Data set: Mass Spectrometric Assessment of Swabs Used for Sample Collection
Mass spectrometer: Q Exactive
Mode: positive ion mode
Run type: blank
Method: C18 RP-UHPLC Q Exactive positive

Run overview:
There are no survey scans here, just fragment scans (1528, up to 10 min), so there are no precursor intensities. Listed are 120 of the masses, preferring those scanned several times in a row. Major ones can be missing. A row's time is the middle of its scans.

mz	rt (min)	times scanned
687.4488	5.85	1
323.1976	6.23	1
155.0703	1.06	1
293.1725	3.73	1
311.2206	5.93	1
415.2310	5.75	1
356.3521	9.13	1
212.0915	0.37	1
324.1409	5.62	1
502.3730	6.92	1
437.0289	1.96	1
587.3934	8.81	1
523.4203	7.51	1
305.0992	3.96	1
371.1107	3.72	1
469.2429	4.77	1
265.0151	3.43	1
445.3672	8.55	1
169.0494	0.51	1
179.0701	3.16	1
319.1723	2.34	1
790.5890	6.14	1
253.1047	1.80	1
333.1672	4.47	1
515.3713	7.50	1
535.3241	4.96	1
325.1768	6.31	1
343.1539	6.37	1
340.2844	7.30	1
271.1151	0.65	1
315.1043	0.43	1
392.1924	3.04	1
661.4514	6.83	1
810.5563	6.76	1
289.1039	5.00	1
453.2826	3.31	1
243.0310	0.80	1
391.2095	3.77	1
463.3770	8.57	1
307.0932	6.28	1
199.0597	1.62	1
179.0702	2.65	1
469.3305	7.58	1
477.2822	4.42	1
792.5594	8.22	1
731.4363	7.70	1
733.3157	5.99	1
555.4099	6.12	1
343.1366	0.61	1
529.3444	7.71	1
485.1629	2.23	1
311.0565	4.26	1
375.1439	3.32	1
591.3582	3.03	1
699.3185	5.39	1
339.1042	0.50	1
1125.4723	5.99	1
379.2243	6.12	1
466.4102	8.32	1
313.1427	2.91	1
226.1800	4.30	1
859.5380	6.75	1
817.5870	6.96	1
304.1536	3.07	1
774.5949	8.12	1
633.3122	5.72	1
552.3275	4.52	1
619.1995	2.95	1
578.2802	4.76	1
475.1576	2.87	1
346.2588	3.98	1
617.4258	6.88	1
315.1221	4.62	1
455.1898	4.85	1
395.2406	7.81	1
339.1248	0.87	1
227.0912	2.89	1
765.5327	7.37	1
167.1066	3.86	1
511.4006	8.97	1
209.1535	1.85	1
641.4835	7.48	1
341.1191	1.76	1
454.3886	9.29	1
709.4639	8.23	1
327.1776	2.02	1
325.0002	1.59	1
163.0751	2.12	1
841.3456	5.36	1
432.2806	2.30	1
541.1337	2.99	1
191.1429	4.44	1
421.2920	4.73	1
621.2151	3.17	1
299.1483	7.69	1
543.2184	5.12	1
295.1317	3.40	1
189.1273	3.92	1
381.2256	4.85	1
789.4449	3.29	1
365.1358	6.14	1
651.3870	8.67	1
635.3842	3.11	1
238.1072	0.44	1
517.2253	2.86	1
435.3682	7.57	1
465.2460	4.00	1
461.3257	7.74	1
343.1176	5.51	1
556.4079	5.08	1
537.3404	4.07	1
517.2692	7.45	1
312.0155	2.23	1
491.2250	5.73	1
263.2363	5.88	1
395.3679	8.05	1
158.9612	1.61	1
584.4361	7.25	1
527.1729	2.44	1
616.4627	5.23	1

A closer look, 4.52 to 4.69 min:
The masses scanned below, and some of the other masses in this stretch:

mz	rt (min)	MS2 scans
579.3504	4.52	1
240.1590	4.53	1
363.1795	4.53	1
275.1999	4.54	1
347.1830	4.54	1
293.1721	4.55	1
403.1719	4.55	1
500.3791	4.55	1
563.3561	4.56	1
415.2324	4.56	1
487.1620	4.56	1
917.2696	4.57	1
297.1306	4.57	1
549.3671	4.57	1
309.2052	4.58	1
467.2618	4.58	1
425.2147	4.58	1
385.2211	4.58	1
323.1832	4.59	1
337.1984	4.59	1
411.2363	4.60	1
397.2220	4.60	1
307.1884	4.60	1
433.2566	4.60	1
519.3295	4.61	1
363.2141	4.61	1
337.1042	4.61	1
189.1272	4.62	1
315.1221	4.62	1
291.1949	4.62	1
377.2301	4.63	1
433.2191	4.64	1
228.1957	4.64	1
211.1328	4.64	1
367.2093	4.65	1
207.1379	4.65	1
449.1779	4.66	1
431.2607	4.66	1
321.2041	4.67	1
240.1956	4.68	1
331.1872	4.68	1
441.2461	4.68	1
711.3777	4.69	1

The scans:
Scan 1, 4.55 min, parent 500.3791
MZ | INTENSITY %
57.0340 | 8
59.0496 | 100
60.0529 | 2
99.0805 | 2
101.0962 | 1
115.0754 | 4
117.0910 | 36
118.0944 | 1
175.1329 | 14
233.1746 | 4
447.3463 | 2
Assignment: Likely PPG (8), CC(O)COC(C)COC(C)COC(C)COC(C)COC(C)COC(C)COC(C)CO (C24H50O9, [M+NH4]+). Likely class: Organooxygen compounds.
Possible structures for C24H50O9 [M+NH4]+ (probability):
PPG (8), CC(O)COC(C)COC(C)COC(C)COC(C)COC(C)COC(C)COC(C)CO (0.72)
CC(O)COC(C)COC(C)COC(C)COCC(C)OCC(C)OCC(C)OCC(C)O (0.06)
other (0.22)
Assigned peaks:
m/z 175.1329 C9H19O3+
m/z 117.0910 C6H13O2+
m/z 59.0496 C3H7O+
m/z 57.0340 C3H5O+

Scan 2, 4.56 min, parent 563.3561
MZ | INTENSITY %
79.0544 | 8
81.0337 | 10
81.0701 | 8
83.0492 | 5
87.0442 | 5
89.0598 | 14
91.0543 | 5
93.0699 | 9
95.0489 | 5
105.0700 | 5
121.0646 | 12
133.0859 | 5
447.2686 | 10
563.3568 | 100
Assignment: Low-mass fragments fit 105.0700 C8H9+, 93.0699 C7H9+, 91.0543 C7H7+, 89.0598 C4H9O2+, 87.0442 C4H7O2+, 83.0492 C5H7O+, 81.0701 C6H9+, 81.0337 C5H5O+, 79.0544 C6H7+.

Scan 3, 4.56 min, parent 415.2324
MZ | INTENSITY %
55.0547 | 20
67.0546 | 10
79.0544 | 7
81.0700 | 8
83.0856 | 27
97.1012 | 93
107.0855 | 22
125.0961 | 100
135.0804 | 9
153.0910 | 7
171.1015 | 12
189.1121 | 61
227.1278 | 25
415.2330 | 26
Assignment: Ion formula C21H35O8+; adduct and structure open.
Assigned peaks:
m/z 415.2330 C21H35O8+ (precursor)
m/z 227.1278 C12H19O4+
m/z 189.1121 C9H17O4+
m/z 171.1015 C9H15O3+
m/z 153.0910 C9H13O2+
m/z 135.0804 C9H11O+
m/z 125.0961 C8H13O+
m/z 107.0855 C8H11+
m/z 97.1012 C7H13+
m/z 83.0856 C6H11+
m/z 81.0700 C6H9+
m/z 79.0544 C6H7+
m/z 67.0546 C5H7+
m/z 55.0547 C4H7+

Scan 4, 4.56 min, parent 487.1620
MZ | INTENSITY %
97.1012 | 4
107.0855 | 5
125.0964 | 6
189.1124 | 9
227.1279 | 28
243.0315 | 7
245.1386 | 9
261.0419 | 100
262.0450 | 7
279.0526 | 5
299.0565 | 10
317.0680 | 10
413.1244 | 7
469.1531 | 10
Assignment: Losses from the precursor: H2O to 469.1531. Low-mass fragments fit 125.0964 C8H13O+.

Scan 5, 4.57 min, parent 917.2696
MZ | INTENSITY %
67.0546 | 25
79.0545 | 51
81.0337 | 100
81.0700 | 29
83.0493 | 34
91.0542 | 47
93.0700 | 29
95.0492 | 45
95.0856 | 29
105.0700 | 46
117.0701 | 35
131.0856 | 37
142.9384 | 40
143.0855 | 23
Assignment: Low-mass fragments fit 143.0855 C11H11+, 131.0856 C10H11+, 117.0701 C9H9+, 105.0700 C8H9+, 95.0856 C7H11+, 95.0492 C6H7O+, 93.0700 C7H9+, 91.0542 C7H7+, 83.0493 C5H7O+, 81.0700 C6H9+, 81.0337 C5H5O+, 79.0545 C6H7+, 67.0546 C5H7+.

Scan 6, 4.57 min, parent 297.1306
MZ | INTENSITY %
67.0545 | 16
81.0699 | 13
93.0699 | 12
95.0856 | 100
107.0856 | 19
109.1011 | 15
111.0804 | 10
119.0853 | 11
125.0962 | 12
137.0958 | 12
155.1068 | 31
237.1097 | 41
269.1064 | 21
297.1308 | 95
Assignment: Tentative composition C13H22NaO6+. The call may need more than this one scan.
Assigned peaks:
m/z 297.1308 C13H22NaO6+ (precursor)
m/z 237.1097 C11H18NaO4+ (C2H4O2 lost)
m/z 155.1068 C9H15O2+
m/z 137.0958 C9H13O+
m/z 125.0962 C8H13O+
m/z 119.0853 C9H11+
m/z 111.0804 C7H11O+
m/z 109.1011 C8H13+
m/z 107.0856 C8H11+
m/z 95.0856 C7H11+
m/z 93.0699 C7H9+
m/z 81.0699 C6H9+
m/z 67.0545 C5H7+

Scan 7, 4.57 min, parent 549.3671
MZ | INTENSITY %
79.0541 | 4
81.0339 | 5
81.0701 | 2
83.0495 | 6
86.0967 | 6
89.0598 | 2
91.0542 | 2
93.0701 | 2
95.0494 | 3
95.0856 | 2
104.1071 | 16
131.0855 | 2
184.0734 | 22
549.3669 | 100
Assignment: Tentatively the lipid LPC 19:3 (C27H50NO7P, [M+NH4]+).
Assigned peaks:
m/z 549.3669 C27H54N2O7P+ (precursor)
m/z 184.0734 C5H15NO4P+
m/z 131.0855 C10H11+
m/z 104.1071 C5H14NO+
m/z 95.0856 C7H11+
m/z 95.0494 C6H7O+
m/z 93.0701 C7H9+
m/z 91.0542 C7H7+
m/z 86.0967 C5H12N+
m/z 83.0495 C5H7O+
m/z 81.0701 C6H9+
m/z 81.0339 C5H5O+
m/z 79.0541 C6H7+

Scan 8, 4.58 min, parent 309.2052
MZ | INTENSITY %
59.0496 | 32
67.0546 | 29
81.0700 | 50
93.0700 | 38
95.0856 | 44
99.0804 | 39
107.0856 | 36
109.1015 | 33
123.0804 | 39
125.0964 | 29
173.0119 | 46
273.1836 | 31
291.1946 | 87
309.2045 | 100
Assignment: Tentatively the lipid FA 18:4;O2 (C18H28O4, [M+H]+).
Assigned peaks:
m/z 309.2045 C18H29O4+ (precursor)
m/z 291.1946 C18H27O3+ (H2O lost)
m/z 273.1836 C18H25O2+ (2 H2O lost)
m/z 125.0964 C8H13O+
m/z 123.0804 C8H11O+
m/z 109.1015 C8H13+
m/z 107.0856 C8H11+
m/z 99.0804 C6H11O+
m/z 95.0856 C7H11+
m/z 93.0700 C7H9+
m/z 81.0700 C6H9+
m/z 67.0546 C5H7+
m/z 59.0496 C3H7O+

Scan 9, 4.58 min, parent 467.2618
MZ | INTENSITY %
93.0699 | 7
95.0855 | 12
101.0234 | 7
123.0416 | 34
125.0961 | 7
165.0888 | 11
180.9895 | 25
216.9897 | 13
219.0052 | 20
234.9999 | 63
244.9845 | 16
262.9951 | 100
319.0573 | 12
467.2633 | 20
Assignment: Low-mass fragments fit 101.0234 C4H5O3+, 95.0855 C7H11+, 93.0699 C7H9+.

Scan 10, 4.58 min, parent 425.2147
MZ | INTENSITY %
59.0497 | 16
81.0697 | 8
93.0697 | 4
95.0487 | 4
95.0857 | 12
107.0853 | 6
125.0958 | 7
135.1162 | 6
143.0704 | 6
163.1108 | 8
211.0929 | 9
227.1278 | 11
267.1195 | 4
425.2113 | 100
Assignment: Low-mass fragments fit 143.0704 C7H11O3+, 135.1162 C10H15+, 107.0853 C8H11+, 95.0857 C7H11+, 93.0697 C7H9+, 81.0697 C6H9+, 59.0497 C3H7O+.

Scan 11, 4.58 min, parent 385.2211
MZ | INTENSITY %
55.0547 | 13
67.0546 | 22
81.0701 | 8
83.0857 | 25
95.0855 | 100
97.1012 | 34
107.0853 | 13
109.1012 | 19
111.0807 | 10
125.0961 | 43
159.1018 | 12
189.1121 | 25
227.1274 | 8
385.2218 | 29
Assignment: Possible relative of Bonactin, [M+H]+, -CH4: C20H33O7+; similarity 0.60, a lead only. Candidate ion formulas, none certain: C20H33O7+, score 0.76. If C20H33O7+: assigned product ions: 227.1274 C12H19O4+, 189.1121 C9H17O4+, 159.1018 C8H15O3+, 125.0961 C8H13O+, 111.0807 C7H11O+, 109.1012 C8H13+, 107.0853 C8H11+, 97.1012 C7H13+, 95.0855 C7H11+, 83.0857 C6H11+, 81.0701 C6H9+, 67.0546 C5H7+, 55.0547 C4H7+.

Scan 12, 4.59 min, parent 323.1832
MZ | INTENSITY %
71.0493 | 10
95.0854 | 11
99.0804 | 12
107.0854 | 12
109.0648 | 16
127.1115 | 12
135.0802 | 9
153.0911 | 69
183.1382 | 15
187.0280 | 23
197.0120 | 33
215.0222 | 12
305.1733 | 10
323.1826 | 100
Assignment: Losses from the precursor: H2O to 305.1733. Low-mass fragments fit 109.0648 C7H9O+, 107.0854 C8H11+, 95.0854 C7H11+, 71.0493 C4H7O+.

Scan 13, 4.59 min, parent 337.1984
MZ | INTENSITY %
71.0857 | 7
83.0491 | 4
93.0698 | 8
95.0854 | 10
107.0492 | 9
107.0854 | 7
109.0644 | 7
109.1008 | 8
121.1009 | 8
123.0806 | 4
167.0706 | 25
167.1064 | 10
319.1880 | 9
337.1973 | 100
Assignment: Candidate ion formulas, none certain: C17H30NaO5+, score 0.47. Losses from the precursor: H2O to 319.1880. Low-mass fragments fit 123.0806 C8H11O+, 121.1009 C9H13+, 109.1008 C8H13+, 107.0854 C8H11+, 107.0492 C7H7O+, 95.0854 C7H11+, 93.0698 C7H9+, 71.0857 C5H11+.

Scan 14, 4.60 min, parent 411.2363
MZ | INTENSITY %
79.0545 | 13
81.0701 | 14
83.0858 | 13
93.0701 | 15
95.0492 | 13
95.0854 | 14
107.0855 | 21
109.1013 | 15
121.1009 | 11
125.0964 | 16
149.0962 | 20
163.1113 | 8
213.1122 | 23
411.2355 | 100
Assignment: Tentative composition C22H35O7+. Another ion of the same compound would help confirm this.
Assigned peaks:
m/z 411.2355 C22H35O7+ (precursor)
m/z 213.1122 C11H17O4+
m/z 163.1113 C11H15O+
m/z 149.0962 C10H13O+
m/z 125.0964 C8H13O+
m/z 121.1009 C9H13+
m/z 109.1013 C8H13+
m/z 107.0855 C8H11+
m/z 95.0854 C7H11+
m/z 95.0492 C6H7O+
m/z 93.0701 C7H9+
m/z 83.0858 C6H11+
m/z 81.0701 C6H9+
m/z 79.0545 C6H7+

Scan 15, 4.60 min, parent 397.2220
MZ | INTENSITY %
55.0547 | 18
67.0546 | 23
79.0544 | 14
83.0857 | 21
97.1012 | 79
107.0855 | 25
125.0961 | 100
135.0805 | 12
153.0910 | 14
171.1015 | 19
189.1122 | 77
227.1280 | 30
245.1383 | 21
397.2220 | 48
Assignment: Tentative composition C21H33O7+. Another ion of the same compound would help confirm this.
Assigned peaks:
m/z 397.2220 C21H33O7+ (precursor)
m/z 245.1383 C12H21O5+
m/z 227.1280 C12H19O4+
m/z 189.1122 C9H17O4+
m/z 171.1015 C9H15O3+
m/z 153.0910 C9H13O2+
m/z 135.0805 C9H11O+
m/z 125.0961 C8H13O+
m/z 107.0855 C8H11+
m/z 97.1012 C7H13+
m/z 83.0857 C6H11+
m/z 79.0544 C6H7+
m/z 67.0546 C5H7+
m/z 55.0547 C4H7+

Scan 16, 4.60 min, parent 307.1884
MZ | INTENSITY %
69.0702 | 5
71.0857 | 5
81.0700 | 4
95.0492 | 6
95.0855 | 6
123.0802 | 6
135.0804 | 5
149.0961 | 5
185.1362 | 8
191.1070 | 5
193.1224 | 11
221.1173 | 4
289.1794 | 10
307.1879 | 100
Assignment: Losses from the precursor: H2O to 289.1794. Low-mass fragments fit 95.0855 C7H11+, 95.0492 C6H7O+, 81.0700 C6H9+, 71.0857 C5H11+, 69.0702 C5H9+.

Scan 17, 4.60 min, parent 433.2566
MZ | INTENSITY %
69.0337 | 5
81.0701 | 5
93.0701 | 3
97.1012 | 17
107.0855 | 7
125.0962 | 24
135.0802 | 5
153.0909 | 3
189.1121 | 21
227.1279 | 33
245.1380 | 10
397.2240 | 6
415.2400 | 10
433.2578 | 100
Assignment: Ion C23H38NaO6+, likely [M+Na]+ of C23H38O6; structure open. A better scan would help confirm this.
Assigned peaks:
m/z 433.2578 C23H38NaO6+ (precursor)
m/z 245.1380 C12H21O5+
m/z 227.1279 C12H19O4+
m/z 189.1121 C9H17O4+
m/z 153.0909 C9H13O2+
m/z 135.0802 C9H11O+
m/z 125.0962 C8H13O+
m/z 107.0855 C8H11+
m/z 97.1012 C7H13+
m/z 93.0701 C7H9+
m/z 81.0701 C6H9+
m/z 69.0337 C4H5O+

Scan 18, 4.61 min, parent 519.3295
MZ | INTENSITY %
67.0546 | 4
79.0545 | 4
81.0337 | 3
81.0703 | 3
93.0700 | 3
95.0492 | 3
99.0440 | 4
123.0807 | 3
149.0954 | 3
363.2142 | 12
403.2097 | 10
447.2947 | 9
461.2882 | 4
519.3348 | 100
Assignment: Tentative composition C30H47O7+. A better scan would help confirm this.
Possible structures for C30H46O7 [M+H]+ (probability):
Cucurbitacin F, CC(C)(O)C=CC(=O)C(C)(O)C1C(O)CC2(C)C3CC=C4C(CC(O)C(O)C4(C)C)C3(C)C(=O)CC12C (0.12)
other (0.88)
Assigned peaks:
m/z 519.3348 C30H47O7+ (precursor)
m/z 461.2882 C27H41O6+ (C3H6O lost)
m/z 403.2097 C23H31O6+
m/z 149.0954 C10H13O+
m/z 123.0807 C8H11O+
m/z 99.0440 C5H7O2+
m/z 95.0492 C6H7O+
m/z 93.0700 C7H9+
m/z 81.0703 C6H9+
m/z 81.0337 C5H5O+
m/z 79.0545 C6H7+
m/z 67.0546 C5H7+

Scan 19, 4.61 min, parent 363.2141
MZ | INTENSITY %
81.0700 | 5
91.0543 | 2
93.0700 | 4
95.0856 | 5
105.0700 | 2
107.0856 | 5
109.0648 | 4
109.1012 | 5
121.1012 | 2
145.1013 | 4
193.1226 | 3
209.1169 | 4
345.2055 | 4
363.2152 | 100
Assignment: Tentative composition C21H31O5+.
Assigned peaks:
m/z 363.2152 C21H31O5+ (precursor)
m/z 345.2055 C21H29O4+ (H2O lost)
m/z 209.1169 C12H17O3+
m/z 193.1226 C12H17O2+
m/z 145.1013 C11H13+
m/z 121.1012 C9H13+
m/z 109.1012 C8H13+
m/z 109.0648 C7H9O+
m/z 107.0856 C8H11+
m/z 105.0700 C8H9+
m/z 95.0856 C7H11+
m/z 93.0700 C7H9+
m/z 91.0543 C7H7+
m/z 81.0700 C6H9+

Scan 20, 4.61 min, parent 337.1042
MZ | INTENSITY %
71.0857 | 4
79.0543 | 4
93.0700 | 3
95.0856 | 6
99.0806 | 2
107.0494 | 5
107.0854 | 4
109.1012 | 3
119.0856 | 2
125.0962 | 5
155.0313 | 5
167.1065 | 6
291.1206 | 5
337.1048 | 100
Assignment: Ion C18H18NaO5+, likely [M+Na]+ of C18H18O5; structure open.
Assigned peaks:
m/z 337.1048 C18H18NaO5+ (precursor)
m/z 167.1065 C10H15O2+
m/z 155.0313 C5H8NaO4+
m/z 125.0962 C8H13O+
m/z 119.0856 C9H11+
m/z 109.1012 C8H13+
m/z 107.0854 C8H11+
m/z 107.0494 C7H7O+
m/z 99.0806 C6H11O+
m/z 95.0856 C7H11+
m/z 93.0700 C7H9+
m/z 79.0543 C6H7+
m/z 71.0857 C5H11+

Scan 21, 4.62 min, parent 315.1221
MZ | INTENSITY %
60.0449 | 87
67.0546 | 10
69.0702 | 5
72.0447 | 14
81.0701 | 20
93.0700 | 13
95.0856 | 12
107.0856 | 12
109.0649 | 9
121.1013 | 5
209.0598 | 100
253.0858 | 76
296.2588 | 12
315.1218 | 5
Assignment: Appears at about the same time as scan 20, and together they fit one molecule, C18H18O5, as [M+Na]+ there and [M+H]+ here. So this ion is probably C18H19O5+.
Possible structures for C18H18O5 [M+H]+ (probability):
O=C(OCCOCCO)c1ccc(C(=O)c2ccccc2)cc1 (in silico) (0.13)
other (0.87)
Assigned peaks:
m/z 315.1218 C18H19O5+ (precursor)
m/z 253.0858 C16H13O3+ (C2H6O2 lost)
m/z 209.0598 C14H9O2+
m/z 121.1013 C9H13+
m/z 109.0649 C7H9O+
m/z 107.0856 C8H11+
m/z 95.0856 C7H11+
m/z 93.0700 C7H9+
m/z 81.0701 C6H9+
m/z 69.0702 C5H9+
m/z 67.0546 C5H7+

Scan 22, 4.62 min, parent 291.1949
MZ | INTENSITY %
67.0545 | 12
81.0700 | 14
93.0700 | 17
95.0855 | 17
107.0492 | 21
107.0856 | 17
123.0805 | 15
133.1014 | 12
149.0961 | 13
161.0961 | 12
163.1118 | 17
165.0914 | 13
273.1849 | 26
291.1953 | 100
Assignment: Appears at about the same time as scan 8, and together they fit one molecule, C18H28O4, as [M+H]+ there and [M+H-H2O]+ here. That would make the ion C18H27O3+.
Assigned peaks:
m/z 291.1953 C18H27O3+ (precursor)
m/z 273.1849 C18H25O2+ (H2O lost)
m/z 165.0914 C10H13O2+
m/z 163.1118 C11H15O+
m/z 161.0961 C11H13O+
m/z 149.0961 C10H13O+
m/z 133.1014 C10H13+
m/z 123.0805 C8H11O+
m/z 107.0856 C8H11+
m/z 107.0492 C7H7O+
m/z 95.0855 C7H11+
m/z 93.0700 C7H9+
m/z 81.0700 C6H9+
m/z 67.0545 C5H7+

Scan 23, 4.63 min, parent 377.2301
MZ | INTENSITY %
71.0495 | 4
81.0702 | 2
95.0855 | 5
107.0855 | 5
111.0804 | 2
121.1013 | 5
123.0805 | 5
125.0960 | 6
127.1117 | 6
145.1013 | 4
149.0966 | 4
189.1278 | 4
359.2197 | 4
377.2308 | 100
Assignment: Tentative composition C22H33O5+.
Assigned peaks:
m/z 377.2308 C22H33O5+ (precursor)
m/z 189.1278 C13H17O+
m/z 149.0966 C10H13O+
m/z 145.1013 C11H13+
m/z 127.1117 C8H15O+
m/z 125.0960 C8H13O+
m/z 123.0805 C8H11O+
m/z 121.1013 C9H13+
m/z 111.0804 C7H11O+
m/z 107.0855 C8H11+
m/z 95.0855 C7H11+
m/z 81.0702 C6H9+
m/z 71.0495 C4H7O+

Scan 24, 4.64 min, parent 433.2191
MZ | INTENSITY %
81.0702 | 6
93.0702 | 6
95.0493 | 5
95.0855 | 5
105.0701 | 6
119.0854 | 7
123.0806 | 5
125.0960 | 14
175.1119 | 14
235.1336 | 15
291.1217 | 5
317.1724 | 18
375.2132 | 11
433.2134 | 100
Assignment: Tentative composition C22H34NaO7+.
Assigned peaks:
m/z 375.2132 C20H32NaO5+ (C2H2O2 lost)
m/z 317.1724 C17H26NaO4+
m/z 235.1336 C14H19O3+
m/z 175.1119 C12H15O+
m/z 125.0960 C8H13O+
m/z 123.0806 C8H11O+
m/z 119.0854 C9H11+
m/z 105.0701 C8H9+
m/z 95.0855 C7H11+
m/z 95.0493 C6H7O+
m/z 93.0702 C7H9+
m/z 81.0702 C6H9+

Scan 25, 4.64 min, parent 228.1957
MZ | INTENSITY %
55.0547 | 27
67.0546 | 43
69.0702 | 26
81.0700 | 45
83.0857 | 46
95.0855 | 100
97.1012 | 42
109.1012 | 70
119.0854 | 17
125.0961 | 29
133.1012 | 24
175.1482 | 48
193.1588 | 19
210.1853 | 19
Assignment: Ion formula C13H26NO2+; adduct and structure open. Likely class: Fatty Acyls.
Assigned peaks:
m/z 210.1853 C13H24NO+ (H2O lost)
m/z 193.1588 C13H21O+ (H2O + NH3 lost)
m/z 175.1482 C13H19+ (2 H2O + NH3 lost)
m/z 133.1012 C10H13+
m/z 125.0961 C8H13O+
m/z 119.0854 C9H11+
m/z 109.1012 C8H13+
m/z 97.1012 C7H13+
m/z 95.0855 C7H11+
m/z 83.0857 C6H11+
m/z 81.0700 C6H9+
m/z 69.0702 C5H9+
m/z 67.0546 C5H7+
m/z 55.0547 C4H7+

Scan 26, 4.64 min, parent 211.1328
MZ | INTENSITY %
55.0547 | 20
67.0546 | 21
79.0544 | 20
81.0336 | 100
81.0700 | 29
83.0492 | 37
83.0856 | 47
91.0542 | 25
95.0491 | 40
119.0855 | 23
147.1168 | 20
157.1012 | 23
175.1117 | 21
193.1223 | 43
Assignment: Ion formula C12H19O3+; adduct and structure open.
Assigned peaks:
m/z 193.1223 C12H17O2+ (H2O lost)
m/z 175.1117 C12H15O+ (2 H2O lost)
m/z 157.1012 C12H13+ (3 H2O lost)
m/z 147.1168 C11H15+ (CH2O2 + H2O lost)
m/z 119.0855 C9H11+ (C3H8O3 lost)
m/z 95.0491 C6H7O+
m/z 91.0542 C7H7+
m/z 83.0856 C6H11+
m/z 83.0492 C5H7O+
m/z 81.0700 C6H9+
m/z 81.0336 C5H5O+
m/z 79.0544 C6H7+
m/z 67.0546 C5H7+
m/z 55.0547 C4H7+

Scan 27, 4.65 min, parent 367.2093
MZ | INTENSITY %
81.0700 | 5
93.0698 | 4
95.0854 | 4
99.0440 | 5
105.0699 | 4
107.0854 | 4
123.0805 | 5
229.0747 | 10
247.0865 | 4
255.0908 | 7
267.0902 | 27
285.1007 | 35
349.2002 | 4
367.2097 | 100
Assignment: Losses from the precursor: H2O to 349.2002. Low-mass fragments fit 123.0805 C8H11O+, 107.0854 C8H11+, 105.0699 C8H9+, 95.0854 C7H11+, 93.0698 C7H9+, 81.0700 C6H9+.

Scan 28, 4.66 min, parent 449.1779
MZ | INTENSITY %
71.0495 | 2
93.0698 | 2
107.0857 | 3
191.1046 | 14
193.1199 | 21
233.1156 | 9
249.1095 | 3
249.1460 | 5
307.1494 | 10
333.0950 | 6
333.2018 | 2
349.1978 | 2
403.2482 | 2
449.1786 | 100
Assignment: Low-mass fragments fit 107.0857 C8H11+, 93.0698 C7H9+, 71.0495 C4H7O+.

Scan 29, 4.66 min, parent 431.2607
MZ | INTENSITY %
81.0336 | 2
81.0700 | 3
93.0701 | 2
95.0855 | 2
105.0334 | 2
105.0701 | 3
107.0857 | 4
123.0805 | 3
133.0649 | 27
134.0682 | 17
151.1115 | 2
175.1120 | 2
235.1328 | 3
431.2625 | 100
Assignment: Low-mass fragments fit 123.0805 C8H11O+, 107.0857 C8H11+, 105.0701 C8H9+, 95.0855 C7H11+, 93.0701 C7H9+, 81.0700 C6H9+, 81.0336 C5H5O+.

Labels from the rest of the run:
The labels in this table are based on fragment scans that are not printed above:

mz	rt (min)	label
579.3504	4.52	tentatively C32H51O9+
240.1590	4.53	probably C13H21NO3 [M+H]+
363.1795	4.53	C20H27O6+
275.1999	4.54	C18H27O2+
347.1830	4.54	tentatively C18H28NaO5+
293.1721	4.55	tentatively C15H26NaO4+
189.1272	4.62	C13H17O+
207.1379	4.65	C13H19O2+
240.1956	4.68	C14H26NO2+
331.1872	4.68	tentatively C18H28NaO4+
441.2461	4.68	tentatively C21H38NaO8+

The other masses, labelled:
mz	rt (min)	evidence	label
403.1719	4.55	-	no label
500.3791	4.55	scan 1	likely PPG (8), C24H50O9 [M+NH4]+, usually a lab contaminant
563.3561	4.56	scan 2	no label
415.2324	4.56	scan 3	C21H35O8+
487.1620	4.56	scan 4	no label
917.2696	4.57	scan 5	no label
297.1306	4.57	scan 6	tentatively C13H22NaO6+
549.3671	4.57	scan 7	tentatively LPC 19:3, C27H50NO7P [M+NH4]+
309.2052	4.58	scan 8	tentatively FA 18:4;O2, C18H28O4 [M+H]+
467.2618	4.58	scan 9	no label
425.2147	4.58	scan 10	no label
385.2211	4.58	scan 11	no label
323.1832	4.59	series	probably a PEG-type polymer or detergent, one of a series 44.026 Da apart in neutral mass
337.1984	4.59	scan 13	no label
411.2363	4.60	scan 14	tentatively C22H35O7+, in a PEG-type series, so probably a contaminant
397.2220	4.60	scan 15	tentatively C21H33O7+
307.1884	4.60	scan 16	no label
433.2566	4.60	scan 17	probably C23H38O6 [M+Na]+
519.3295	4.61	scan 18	tentatively C30H47O7+
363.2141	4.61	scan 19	tentatively C21H31O5+
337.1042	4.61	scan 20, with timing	probably [M+Na]+ of the molecule that gives 315.1221 (C18H18O5)
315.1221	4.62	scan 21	probably C18H18O5 [M+H]+
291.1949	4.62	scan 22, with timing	probably [M+H-H2O]+ of the molecule that gives 309.2052 (tentatively FA 18:4;O2)
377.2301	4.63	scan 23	tentatively C22H33O5+
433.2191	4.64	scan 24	tentatively C22H34NaO7+
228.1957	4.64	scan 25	C13H26NO2+
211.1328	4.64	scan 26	C12H19O3+
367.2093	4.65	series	probably a PEG-type polymer or detergent, one of a series 44.026 Da apart in neutral mass
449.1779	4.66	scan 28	no label
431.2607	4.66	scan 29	no label
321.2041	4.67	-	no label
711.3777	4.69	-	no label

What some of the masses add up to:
- At 4.58 min, 2 masses probably come from one molecule, tentatively FA 18:4;O2 (C18H28O4): 309.2052 [M+H]+ and 291.1949 [M+H-H2O]+.
- At 4.62 min, 2 masses probably come from one molecule, C18H18O5: 315.1221 [M+H]+ and 337.1042 [M+Na]+.